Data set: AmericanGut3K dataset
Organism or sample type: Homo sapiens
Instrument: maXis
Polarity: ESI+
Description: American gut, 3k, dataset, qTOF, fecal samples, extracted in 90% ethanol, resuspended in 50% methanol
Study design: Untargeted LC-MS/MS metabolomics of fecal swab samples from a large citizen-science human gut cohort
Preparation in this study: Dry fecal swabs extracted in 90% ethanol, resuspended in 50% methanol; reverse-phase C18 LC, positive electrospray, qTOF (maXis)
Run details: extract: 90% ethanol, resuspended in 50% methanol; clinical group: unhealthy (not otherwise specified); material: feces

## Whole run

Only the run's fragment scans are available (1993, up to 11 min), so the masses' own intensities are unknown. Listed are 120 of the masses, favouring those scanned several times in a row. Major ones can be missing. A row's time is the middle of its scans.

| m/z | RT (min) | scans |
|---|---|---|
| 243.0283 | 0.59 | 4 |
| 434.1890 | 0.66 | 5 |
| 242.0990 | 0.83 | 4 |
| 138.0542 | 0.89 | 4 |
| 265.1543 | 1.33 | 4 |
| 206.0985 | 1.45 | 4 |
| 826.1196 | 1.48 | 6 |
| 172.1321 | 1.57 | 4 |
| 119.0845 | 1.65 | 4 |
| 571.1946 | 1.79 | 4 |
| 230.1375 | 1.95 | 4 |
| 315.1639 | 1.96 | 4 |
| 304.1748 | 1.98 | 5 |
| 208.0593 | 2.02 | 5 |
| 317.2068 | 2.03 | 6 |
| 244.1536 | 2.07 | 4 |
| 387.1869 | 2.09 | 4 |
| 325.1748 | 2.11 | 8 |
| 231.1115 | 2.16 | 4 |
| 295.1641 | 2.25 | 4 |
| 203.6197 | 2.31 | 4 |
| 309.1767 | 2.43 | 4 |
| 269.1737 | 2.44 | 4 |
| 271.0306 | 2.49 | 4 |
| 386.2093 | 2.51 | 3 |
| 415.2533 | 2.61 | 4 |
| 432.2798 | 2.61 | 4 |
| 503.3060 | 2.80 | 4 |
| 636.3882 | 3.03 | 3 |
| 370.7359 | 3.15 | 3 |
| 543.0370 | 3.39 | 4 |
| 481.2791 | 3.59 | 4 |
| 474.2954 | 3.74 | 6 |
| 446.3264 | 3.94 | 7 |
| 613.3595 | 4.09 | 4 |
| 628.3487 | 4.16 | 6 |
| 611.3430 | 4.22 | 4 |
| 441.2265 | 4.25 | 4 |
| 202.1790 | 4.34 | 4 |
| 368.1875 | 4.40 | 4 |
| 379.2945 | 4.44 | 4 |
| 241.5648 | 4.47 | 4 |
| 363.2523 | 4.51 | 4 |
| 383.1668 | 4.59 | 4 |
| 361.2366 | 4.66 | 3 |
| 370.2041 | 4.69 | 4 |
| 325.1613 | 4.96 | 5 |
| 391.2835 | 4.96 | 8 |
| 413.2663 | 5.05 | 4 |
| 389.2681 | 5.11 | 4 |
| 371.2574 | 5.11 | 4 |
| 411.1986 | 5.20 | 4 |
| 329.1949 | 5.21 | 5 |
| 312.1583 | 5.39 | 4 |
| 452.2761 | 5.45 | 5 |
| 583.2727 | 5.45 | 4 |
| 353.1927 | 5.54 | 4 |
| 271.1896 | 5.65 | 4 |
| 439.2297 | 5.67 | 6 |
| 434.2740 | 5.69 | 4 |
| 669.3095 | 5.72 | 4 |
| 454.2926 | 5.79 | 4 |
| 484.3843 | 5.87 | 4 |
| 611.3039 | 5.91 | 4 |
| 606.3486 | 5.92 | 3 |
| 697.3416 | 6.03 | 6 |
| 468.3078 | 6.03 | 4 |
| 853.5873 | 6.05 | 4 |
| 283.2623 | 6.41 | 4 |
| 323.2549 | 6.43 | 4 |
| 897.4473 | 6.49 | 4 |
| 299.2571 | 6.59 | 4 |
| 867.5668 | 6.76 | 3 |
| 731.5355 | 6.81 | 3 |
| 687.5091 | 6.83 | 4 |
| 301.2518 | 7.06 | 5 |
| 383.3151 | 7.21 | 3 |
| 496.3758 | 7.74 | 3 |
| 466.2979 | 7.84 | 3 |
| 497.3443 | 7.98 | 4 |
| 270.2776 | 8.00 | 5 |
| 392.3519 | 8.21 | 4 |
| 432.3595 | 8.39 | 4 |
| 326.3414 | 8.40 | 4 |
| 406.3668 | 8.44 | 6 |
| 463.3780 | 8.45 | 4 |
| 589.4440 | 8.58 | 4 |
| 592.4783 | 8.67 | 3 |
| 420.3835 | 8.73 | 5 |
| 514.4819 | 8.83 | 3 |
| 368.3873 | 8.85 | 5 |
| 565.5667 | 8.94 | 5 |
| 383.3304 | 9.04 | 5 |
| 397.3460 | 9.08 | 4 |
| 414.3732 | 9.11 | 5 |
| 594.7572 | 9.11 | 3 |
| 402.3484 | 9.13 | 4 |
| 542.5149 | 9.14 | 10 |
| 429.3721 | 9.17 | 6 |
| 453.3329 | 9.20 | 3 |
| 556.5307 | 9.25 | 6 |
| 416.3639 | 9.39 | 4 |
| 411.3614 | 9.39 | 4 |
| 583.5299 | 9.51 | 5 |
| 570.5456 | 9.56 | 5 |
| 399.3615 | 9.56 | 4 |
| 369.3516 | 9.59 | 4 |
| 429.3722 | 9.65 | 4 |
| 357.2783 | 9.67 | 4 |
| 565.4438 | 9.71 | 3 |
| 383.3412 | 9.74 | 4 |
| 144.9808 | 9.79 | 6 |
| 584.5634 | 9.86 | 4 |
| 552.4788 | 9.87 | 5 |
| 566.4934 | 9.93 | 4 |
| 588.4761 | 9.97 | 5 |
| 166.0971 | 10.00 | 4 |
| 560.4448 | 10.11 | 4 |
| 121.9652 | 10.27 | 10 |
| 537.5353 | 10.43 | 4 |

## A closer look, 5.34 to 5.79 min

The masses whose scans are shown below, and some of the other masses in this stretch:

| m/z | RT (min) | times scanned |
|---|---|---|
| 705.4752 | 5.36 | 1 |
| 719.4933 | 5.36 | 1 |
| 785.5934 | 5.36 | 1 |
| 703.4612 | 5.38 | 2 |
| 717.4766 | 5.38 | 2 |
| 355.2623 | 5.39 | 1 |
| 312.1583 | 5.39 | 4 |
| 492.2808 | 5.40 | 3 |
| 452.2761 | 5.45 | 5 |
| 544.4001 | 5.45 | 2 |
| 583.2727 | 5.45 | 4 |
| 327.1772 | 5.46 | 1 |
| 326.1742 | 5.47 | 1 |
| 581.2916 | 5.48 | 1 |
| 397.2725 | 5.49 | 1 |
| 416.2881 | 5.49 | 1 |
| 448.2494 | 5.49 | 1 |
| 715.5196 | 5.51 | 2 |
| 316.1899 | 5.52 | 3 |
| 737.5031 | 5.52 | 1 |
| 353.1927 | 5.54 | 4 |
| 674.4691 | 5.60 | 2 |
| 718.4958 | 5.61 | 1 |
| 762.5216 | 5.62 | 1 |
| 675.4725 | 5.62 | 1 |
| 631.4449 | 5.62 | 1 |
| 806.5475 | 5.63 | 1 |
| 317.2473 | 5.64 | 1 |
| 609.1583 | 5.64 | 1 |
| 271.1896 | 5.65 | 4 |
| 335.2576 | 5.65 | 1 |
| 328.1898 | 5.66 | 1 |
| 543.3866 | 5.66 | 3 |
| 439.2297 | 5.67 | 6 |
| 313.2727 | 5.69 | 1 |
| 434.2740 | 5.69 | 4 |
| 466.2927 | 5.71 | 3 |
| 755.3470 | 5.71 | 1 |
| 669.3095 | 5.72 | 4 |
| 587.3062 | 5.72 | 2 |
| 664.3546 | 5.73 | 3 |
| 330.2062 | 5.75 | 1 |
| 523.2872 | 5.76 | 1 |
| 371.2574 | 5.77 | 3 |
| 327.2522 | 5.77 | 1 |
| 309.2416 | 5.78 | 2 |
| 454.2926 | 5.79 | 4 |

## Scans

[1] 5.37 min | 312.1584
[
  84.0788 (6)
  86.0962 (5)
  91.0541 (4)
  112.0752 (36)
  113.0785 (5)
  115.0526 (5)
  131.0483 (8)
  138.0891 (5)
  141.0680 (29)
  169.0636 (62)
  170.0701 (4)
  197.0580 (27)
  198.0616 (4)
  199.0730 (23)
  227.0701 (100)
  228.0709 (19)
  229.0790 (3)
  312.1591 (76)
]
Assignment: Likely Piperettine, O=C(C=CC=CC=Cc1ccc2c(c1)OCO2)N1CCCCC1 (C19H21NO3, [M+H]+). Likely class: Benzodioxoles.
Chance of each structure for C19H21NO3 [M+H]+: Piperettine, O=C(C=CC=CC=Cc1ccc2c(c1)OCO2)N1CCCCC1: 71%; none of these: 29%
Annotated peaks: 86.0962 C5H12N+ (*N1CCCCC1); 91.0541 C7H7+ benzyl/tropylium; 112.0752 C6H10NO+ (*C(=O)N1CCCCC1); 115.0526 C9H7+; 131.0483 C9H7O+; 141.0680 C11H9+; 169.0636 C12H9O+; 197.0580 C13H9O2+; 199.0730 C13H11O2+ (*C=CC=CC=Cc1ccc2c(c1)OCO2); 227.0701 C14H11O3+ (*C(=O)C=CC=CC=Cc1ccc2c(c1)OCO2); 312.1591 C19H22NO3+ (precursor)

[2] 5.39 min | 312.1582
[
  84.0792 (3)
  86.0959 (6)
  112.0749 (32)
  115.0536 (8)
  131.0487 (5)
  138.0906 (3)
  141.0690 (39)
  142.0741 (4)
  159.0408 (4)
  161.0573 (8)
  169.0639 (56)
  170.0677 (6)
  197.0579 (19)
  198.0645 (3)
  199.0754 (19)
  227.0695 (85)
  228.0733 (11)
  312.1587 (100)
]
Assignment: Likely Piperettine, O=C(C=CC=CC=Cc1ccc2c(c1)OCO2)N1CCCCC1 (C19H21NO3, [M+H]+). Likely class: Benzodioxoles.
Chance of each structure for C19H21NO3 [M+H]+: Piperettine, O=C(C=CC=CC=Cc1ccc2c(c1)OCO2)N1CCCCC1: 71%; none of these: 29%
Annotated peaks: 86.0959 C5H12N+ (*N1CCCCC1); 112.0749 C6H10NO+ (*C(=O)N1CCCCC1); 115.0536 C9H7+; 131.0487 C9H7O+; 141.0690 C11H9+; 169.0639 C12H9O+; 197.0579 C13H9O2+; 199.0754 C13H11O2+ (*C=CC=CC=Cc1ccc2c(c1)OCO2); 227.0695 C14H11O3+ (*C(=O)C=CC=CC=Cc1ccc2c(c1)OCO2); 312.1587 C19H22NO3+ (precursor)

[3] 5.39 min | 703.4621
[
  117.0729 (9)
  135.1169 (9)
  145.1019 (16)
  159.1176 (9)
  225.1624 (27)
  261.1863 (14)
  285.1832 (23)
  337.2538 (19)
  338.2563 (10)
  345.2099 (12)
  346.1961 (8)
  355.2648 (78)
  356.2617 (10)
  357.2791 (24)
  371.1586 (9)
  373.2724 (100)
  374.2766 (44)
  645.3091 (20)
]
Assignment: Fragments with one fitting formula: 135.1169 C10H15+. Formula: undetermined. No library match.

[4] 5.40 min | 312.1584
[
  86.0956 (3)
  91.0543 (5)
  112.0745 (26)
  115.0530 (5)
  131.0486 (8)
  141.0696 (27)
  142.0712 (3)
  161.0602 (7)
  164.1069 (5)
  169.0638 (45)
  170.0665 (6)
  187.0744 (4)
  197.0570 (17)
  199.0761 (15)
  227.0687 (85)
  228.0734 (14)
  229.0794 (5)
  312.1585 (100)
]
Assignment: Likely Piperettine, O=C(C=CC=CC=Cc1ccc2c(c1)OCO2)N1CCCCC1 (C19H21NO3, [M+H]+). Likely class: Benzodioxoles.
Chance of each structure for C19H21NO3 [M+H]+: Piperettine, O=C(C=CC=CC=Cc1ccc2c(c1)OCO2)N1CCCCC1: 71%; none of these: 29%
Annotated peaks: 91.0543 C7H7+ benzyl/tropylium; 112.0745 C6H10NO+ (*C(=O)N1CCCCC1); 115.0530 C9H7+; 131.0486 C9H7O+; 141.0696 C11H9+; 164.1069 C10H14NO+ (*C=CC=CC(=O)N1CCCCC1); 169.0638 C12H9O+; 187.0744 C12H11O2+; 197.0570 C13H9O2+; 227.0687 C14H11O3+ (*C(=O)C=CC=CC=Cc1ccc2c(c1)OCO2); 312.1585 C19H22NO3+ (precursor)

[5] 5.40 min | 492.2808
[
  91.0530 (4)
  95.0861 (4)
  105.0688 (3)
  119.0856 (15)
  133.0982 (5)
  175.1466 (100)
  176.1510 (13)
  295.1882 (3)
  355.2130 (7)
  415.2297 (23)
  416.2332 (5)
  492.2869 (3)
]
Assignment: Likely formula C23H38O10 ([M+NH4]+, ion C23H42NO10+). Likely class: Carboxylic acids and derivatives.
Chance of each structure for C23H38O10 [M+NH4]+: (4,6,7,9-tetraacetyloxy-5-propyldecan-2-yl) acetate, CCCC(C(CC(C)OC(C)=O)OC(C)=O)C(OC(C)=O)C(CC(C)OC(C)=O)OC(C)=O: 9%; CCCC(CC(CC(CC(CC(C)OC(C)=O)OC(C)=O)OC(C)=O)OC(C)=O)OC(C)=O (in silico): 5%; none of these: 86%
Annotated peaks: 119.0856 C9H11+; 175.1466 C13H19+; 415.2297 C21H35O8+

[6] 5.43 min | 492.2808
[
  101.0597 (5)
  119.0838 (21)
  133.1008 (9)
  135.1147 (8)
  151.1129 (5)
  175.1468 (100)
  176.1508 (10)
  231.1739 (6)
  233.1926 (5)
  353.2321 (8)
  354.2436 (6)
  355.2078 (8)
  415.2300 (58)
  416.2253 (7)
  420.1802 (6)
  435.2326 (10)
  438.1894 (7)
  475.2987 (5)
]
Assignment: Ion formula probably C23H42NO10+.
Annotated peaks: 101.0597 C5H9O2+; 119.0838 C9H11+; 133.1008 C10H13+; 175.1468 C13H19+; 231.1739 C16H23O+; 353.2321 C20H33O5+; 355.2078 C19H31O6+; 415.2300 C21H35O8+; 416.2253 C20H34NO8+

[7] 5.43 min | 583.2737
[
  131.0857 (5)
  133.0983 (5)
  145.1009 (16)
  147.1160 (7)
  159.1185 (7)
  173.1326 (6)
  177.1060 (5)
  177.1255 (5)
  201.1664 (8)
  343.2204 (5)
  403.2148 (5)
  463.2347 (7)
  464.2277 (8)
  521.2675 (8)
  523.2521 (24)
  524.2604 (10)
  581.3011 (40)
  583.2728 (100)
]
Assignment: Ion formula probably C27H44NaO12+. A better scan would help confirm this.
Annotated peaks: 131.0857 C10H11+; 145.1009 C11H13+; 147.1160 C11H15+; 173.1326 C13H17+; 177.1255 C12H17O+; 343.2204 C20H32NaO3+; 403.2148 C16H35O11+; 521.2675 C26H42NaO9+; 523.2521 C27H39O10+; 524.2604 C27H40O10+•; 583.2728 C27H44NaO12+ (precursor)

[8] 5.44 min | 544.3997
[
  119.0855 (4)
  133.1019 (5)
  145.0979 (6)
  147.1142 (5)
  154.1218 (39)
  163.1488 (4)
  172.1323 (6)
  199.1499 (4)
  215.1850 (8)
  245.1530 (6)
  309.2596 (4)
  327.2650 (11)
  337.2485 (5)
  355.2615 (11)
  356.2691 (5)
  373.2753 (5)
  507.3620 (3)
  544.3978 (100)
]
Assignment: Composition C33H54NO5+; not identified further.
Annotated peaks: 119.0855 C9H11+; 154.1218 C9H16NO+; 172.1323 C9H18NO2+; 245.1530 C16H21O2+; 327.2650 C23H35O+; 337.2485 C24H33O+; 355.2615 C24H35O2+; 356.2691 C24H36O2+•; 544.3978 C33H54NO5+ (precursor)

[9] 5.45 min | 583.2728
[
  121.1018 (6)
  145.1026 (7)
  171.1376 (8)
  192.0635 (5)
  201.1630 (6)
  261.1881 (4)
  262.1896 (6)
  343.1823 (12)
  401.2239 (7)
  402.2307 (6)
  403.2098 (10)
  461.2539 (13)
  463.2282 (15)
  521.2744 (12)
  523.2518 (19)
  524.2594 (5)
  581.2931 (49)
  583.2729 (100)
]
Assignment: Ion formula probably C27H44NaO12+. A better scan would help confirm this.

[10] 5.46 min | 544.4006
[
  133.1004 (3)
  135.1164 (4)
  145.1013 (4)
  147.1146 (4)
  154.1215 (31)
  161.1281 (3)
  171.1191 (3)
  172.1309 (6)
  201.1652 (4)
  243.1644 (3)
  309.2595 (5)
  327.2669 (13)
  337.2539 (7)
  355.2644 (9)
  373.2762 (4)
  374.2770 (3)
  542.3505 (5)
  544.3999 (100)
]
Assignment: Ion formula probably C33H54NO5+.
Annotated peaks: 133.1004 C10H13+; 135.1164 C10H15+; 145.1013 C11H13+; 154.1215 C9H16NO+; 172.1309 C9H18NO2+; 327.2669 C23H35O+; 374.2770 C24H38O3+•; 544.3999 C33H54NO5+ (precursor)

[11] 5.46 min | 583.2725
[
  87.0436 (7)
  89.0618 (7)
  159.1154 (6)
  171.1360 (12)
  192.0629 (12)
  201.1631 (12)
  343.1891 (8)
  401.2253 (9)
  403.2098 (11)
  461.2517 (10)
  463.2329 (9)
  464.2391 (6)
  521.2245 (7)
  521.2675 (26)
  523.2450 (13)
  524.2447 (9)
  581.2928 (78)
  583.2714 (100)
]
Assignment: Ion formula probably C27H44NaO12+. A better scan would help confirm this.

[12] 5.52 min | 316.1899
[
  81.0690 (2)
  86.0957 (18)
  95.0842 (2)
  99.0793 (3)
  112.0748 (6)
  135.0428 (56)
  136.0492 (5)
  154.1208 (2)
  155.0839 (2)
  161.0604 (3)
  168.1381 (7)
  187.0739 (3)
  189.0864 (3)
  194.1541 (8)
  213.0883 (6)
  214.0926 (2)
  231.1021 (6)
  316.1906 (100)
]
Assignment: Likely piperettine, O=C(CCCCC=Cc1ccc2c(c1)OCO2)N1CCCCC1 (C19H25NO3, [M+H]+). Likely class: Benzodioxoles.
Chance of each structure for C19H25NO3 [M+H]+: piperettine, O=C(CCCCC=Cc1ccc2c(c1)OCO2)N1CCCCC1: 76%; none of these: 24%
Annotated peaks: 86.0957 C5H12N+ (*N1CCCCC1); 95.0842 C7H11+; 99.0793 C6H11O+; 112.0748 C6H10NO+ (*C(=O)N1CCCCC1); 135.0428 C8H7O2+; 154.1208 C9H16NO+ (*CCCC(=O)N1CCCCC1); 168.1381 C10H18NO+ (*CCCCC(=O)N1CCCCC1); 187.0739 C12H11O2+; 194.1541 C12H20NO+ (*C=CCCCCC(=O)N1CCCCC1); 213.0883 C14H13O2+; 316.1906 C19H26NO3+ (precursor)

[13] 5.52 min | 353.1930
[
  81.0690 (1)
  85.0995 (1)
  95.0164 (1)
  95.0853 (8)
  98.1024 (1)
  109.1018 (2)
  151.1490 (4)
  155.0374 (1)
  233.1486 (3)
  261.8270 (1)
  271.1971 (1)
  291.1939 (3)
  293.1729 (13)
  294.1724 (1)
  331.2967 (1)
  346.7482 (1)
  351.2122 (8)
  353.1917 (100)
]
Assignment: Composition C17H30NaO6+; not identified further. A better scan would help confirm this.
Annotated peaks: 81.0690 C6H9+; 85.0995 C6H13+; 95.0853 C7H11+; 233.1486 C13H22NaO2+; 293.1729 C17H25O4+; 353.1917 C17H30NaO6+ (precursor)

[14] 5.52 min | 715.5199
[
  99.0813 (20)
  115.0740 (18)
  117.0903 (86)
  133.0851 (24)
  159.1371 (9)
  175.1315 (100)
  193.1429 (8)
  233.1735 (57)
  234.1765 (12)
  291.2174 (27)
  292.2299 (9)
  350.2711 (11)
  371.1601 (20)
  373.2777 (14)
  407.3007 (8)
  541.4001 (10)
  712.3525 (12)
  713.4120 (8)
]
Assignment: [M+H]+ of C36H74O13; best candidate, uncertain: PPG (12), CC(O)COC(C)COC(C)COC(C)COC(C)COC(C)COC(C)COC(C)COC(C)COC(C)COC(C)COC(C)CO. Likely class: Organooxygen compounds.
Chance of each structure for C36H74O13 [M+H]+: PPG (12), CC(O)COC(C)COC(C)COC(C)COC(C)COC(C)COC(C)COC(C)COC(C)COC(C)COC(C)COC(C)CO: 60%; none of these: 40%
Annotated peaks: 115.0740 C6H11O2+; 117.0903 C6H13O2+; 133.0851 C6H13O3+; 159.1371 C9H19O2+; 175.1315 C9H19O3+; 193.1429 C9H21O4+; 233.1735 C12H25O4+; 407.3007 C21H43O7+

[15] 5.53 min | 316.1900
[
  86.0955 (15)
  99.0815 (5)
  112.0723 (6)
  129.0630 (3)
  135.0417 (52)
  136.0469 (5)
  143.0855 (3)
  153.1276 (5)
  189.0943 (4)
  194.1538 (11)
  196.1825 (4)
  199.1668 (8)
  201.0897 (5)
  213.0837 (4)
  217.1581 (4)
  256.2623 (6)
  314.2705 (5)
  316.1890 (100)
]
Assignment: Composition C19H26NO3+; not identified further.

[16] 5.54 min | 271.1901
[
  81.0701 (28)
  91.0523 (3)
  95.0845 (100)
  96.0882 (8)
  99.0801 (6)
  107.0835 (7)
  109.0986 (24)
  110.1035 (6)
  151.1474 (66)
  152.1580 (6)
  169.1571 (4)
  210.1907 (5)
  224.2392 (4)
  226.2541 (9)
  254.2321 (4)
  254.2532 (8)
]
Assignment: Likely formula C15H26O4 ([M+H]+, ion C15H27O4+). A better scan would help confirm this.
Annotated peaks: 81.0701 C6H9+; 95.0845 C7H11+; 99.0801 C6H11O+; 151.1474 C11H19+; 169.1571 C11H21O+

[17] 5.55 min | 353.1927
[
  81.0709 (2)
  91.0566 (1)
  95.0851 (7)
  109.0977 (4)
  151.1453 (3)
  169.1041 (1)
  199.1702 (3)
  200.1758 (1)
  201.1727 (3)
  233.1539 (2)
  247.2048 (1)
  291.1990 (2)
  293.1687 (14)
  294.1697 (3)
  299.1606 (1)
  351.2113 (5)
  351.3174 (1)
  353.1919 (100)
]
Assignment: Composition C17H30NaO6+; not identified further. A better scan would help confirm this.
Annotated peaks: 95.0851 C7H11+; 293.1687 C15H26NaO4+; 353.1919 C17H30NaO6+ (precursor)

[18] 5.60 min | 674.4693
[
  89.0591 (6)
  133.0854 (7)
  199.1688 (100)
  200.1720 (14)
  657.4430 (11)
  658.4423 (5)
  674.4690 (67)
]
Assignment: Likely CCCCCCCCCC(=O)OCCOCCOCCOCCOCCOCCOCCOCCOCCOCCOCCO (C32H64O13, [M+NH4]+). Likely class: Fatty Acyls.
Chance of each structure for C32H64O13 [M+NH4]+: CCCCCCCCCC(=O)OCCOCCOCCOCCOCCOCCOCCOCCOCCOCCOCCO: 76%; none of these: 24%
Annotated peaks: 89.0591 C4H9O2+ (*CCOCCO); 133.0854 C6H13O3+ (*CCOCCOCCO); 199.1688 C12H23O2+ (*CCOC(=O)CCCCCCCCC); 674.4690 C32H68NO13+ (precursor)

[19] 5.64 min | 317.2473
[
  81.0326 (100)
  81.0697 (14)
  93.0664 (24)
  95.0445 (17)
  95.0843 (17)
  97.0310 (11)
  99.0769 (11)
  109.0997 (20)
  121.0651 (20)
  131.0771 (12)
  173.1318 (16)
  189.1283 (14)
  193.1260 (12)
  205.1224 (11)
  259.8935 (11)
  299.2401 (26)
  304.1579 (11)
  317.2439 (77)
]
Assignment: Composition C21H33O2+; not identified further.
Annotated peaks: 81.0326 C5H5O+; 81.0697 C6H9+; 95.0843 C7H11+; 109.0997 C8H13+; 121.0651 C8H9O+; 173.1318 C13H17+; 205.1224 C13H17O2+

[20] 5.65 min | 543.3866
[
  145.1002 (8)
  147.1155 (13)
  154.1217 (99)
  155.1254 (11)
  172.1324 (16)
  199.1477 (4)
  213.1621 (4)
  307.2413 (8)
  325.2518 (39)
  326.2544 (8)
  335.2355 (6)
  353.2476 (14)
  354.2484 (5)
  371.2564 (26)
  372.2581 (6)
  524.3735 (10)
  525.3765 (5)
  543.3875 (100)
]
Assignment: Fragments with one fitting formula: 147.1155 C11H15+, 145.1002 C11H13+. Formula: undetermined. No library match.

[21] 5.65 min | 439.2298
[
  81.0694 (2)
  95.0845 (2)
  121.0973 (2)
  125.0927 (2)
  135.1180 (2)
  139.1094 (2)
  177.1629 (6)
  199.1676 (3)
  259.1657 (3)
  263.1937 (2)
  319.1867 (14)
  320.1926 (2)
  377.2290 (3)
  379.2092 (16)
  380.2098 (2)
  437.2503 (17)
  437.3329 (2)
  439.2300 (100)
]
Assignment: Likely formula C21H36O8 ([M+Na]+, ion C21H36NaO8+). Likely class: Carboxylic acids and derivatives.
Annotated peaks: 81.0694 C6H9+; 95.0845 C7H11+; 125.0927 C6H14NaO+; 139.1094 C7H16NaO+; 177.1629 C13H21+; 199.1676 C12H23O2+; 259.1657 C15H24NaO2+; 377.2290 C20H34NaO5+; 439.2300 C21H36NaO8+ (precursor)

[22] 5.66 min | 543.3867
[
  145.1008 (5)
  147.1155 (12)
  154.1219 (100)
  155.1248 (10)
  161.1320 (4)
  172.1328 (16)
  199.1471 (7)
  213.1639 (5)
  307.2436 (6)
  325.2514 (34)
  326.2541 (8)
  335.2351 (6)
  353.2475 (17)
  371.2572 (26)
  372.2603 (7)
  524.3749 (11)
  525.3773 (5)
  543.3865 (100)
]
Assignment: Fragments with one fitting formula: 172.1328 C9H18NO2+, 147.1155 C11H15+. Tentative formulas, best first: C31H51N4O4+, score 0.09. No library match.

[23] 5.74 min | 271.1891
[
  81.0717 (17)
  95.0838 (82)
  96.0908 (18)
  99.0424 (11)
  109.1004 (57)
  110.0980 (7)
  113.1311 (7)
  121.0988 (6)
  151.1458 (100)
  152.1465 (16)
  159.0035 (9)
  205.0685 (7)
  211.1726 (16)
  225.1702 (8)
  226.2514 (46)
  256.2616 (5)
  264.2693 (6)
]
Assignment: Composition C15H27O4+; not identified further. A better scan would help confirm this. Some main peaks are unassigned, so the spectrum may be mixed.

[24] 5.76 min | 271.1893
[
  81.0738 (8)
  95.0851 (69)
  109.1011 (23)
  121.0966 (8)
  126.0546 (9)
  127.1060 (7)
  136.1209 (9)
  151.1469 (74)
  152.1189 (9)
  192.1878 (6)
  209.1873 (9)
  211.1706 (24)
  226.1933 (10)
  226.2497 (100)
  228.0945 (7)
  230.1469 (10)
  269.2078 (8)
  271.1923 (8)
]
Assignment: Ion formula probably C15H27O4+.
Annotated peaks: 95.0851 C7H11+; 109.1011 C8H13+; 151.1469 C11H19+; 209.1873 C14H25O+

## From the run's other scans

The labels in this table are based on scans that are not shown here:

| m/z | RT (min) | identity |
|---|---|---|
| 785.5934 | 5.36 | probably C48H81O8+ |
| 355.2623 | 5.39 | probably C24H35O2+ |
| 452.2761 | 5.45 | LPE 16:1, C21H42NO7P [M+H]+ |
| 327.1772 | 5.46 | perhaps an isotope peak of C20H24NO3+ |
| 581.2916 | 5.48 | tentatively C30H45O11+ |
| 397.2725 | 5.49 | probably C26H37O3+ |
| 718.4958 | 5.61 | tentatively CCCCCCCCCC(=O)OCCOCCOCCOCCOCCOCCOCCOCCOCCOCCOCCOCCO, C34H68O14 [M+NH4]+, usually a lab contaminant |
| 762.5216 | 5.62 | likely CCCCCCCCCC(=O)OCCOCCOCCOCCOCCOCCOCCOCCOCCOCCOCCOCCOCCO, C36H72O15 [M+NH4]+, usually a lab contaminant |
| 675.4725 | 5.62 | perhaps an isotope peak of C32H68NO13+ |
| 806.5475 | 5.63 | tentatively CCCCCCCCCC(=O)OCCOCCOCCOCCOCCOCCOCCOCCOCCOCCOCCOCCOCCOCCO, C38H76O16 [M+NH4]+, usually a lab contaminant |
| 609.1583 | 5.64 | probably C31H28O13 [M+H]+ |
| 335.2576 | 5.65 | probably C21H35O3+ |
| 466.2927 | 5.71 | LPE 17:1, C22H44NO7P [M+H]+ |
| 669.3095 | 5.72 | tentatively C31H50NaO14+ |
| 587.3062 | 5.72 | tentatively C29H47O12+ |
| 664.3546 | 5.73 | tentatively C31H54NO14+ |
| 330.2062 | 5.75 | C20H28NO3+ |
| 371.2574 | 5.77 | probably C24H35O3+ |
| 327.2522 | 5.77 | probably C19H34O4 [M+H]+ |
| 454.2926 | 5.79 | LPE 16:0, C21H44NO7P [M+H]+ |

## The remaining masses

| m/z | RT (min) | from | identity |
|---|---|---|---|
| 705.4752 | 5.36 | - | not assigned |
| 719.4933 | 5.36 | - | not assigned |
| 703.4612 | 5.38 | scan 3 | not assigned |
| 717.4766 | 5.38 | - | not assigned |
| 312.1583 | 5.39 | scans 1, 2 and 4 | likely Piperettine, C19H21NO3 [M+H]+ |
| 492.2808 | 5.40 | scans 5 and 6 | probably C23H38O10 [M+NH4]+ |
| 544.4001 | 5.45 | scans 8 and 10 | C33H54NO5+ |
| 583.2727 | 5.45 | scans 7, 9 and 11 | tentatively C27H44NaO12+ |
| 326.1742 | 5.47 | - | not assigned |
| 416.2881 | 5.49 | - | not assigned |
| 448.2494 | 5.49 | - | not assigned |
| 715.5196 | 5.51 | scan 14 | tentatively PPG (12), C36H74O13 [M+H]+, usually a lab contaminant |
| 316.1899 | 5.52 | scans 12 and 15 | likely piperettine, C19H25NO3 [M+H]+ |
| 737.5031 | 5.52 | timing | probably [M+Na]+ of the molecule that gives 715.5196 (tentatively PPG (12)), usually a lab contaminant |
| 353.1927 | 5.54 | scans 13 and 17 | probably C17H30NaO6+ |
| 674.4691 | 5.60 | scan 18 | likely CCCCCCCCCC(=O)OCCOCCOCCOCCOCCOCCOCCOCCOCCOCCOCCO, C32H64O13 [M+NH4]+, usually a lab contaminant |
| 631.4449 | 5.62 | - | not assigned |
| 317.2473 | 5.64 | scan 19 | C21H33O2+ |
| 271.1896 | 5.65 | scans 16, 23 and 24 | probably C15H26O4 [M+H]+ |
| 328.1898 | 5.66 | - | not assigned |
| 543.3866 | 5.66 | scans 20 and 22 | not assigned |
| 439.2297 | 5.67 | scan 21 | probably C21H36O8 [M+Na]+ |
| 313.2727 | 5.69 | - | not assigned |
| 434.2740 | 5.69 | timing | probably [M+NH4]+ of the molecule that gives 439.2297 (C21H36O8) |
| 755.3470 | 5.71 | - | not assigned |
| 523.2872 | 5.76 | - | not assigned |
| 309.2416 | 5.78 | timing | probably [M+H-H2O]+ of the molecule that gives 327.2522 (C19H34O4) |

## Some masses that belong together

- At 5.51 min, 2 masses probably come from one molecule, tentatively PPG (12) (C36H74O13), usually a lab contaminant: 715.5196 [M+H]+ and 737.5031 [M+Na]+.
- At 5.67 min, 2 masses probably come from one molecule, C21H36O8: 439.2297 [M+Na]+ and 434.2740 [M+NH4]+.
- At 5.77 min, 2 masses probably come from one molecule, C19H34O4: 327.2522 [M+H]+ and 309.2416 [M+H-H2O]+.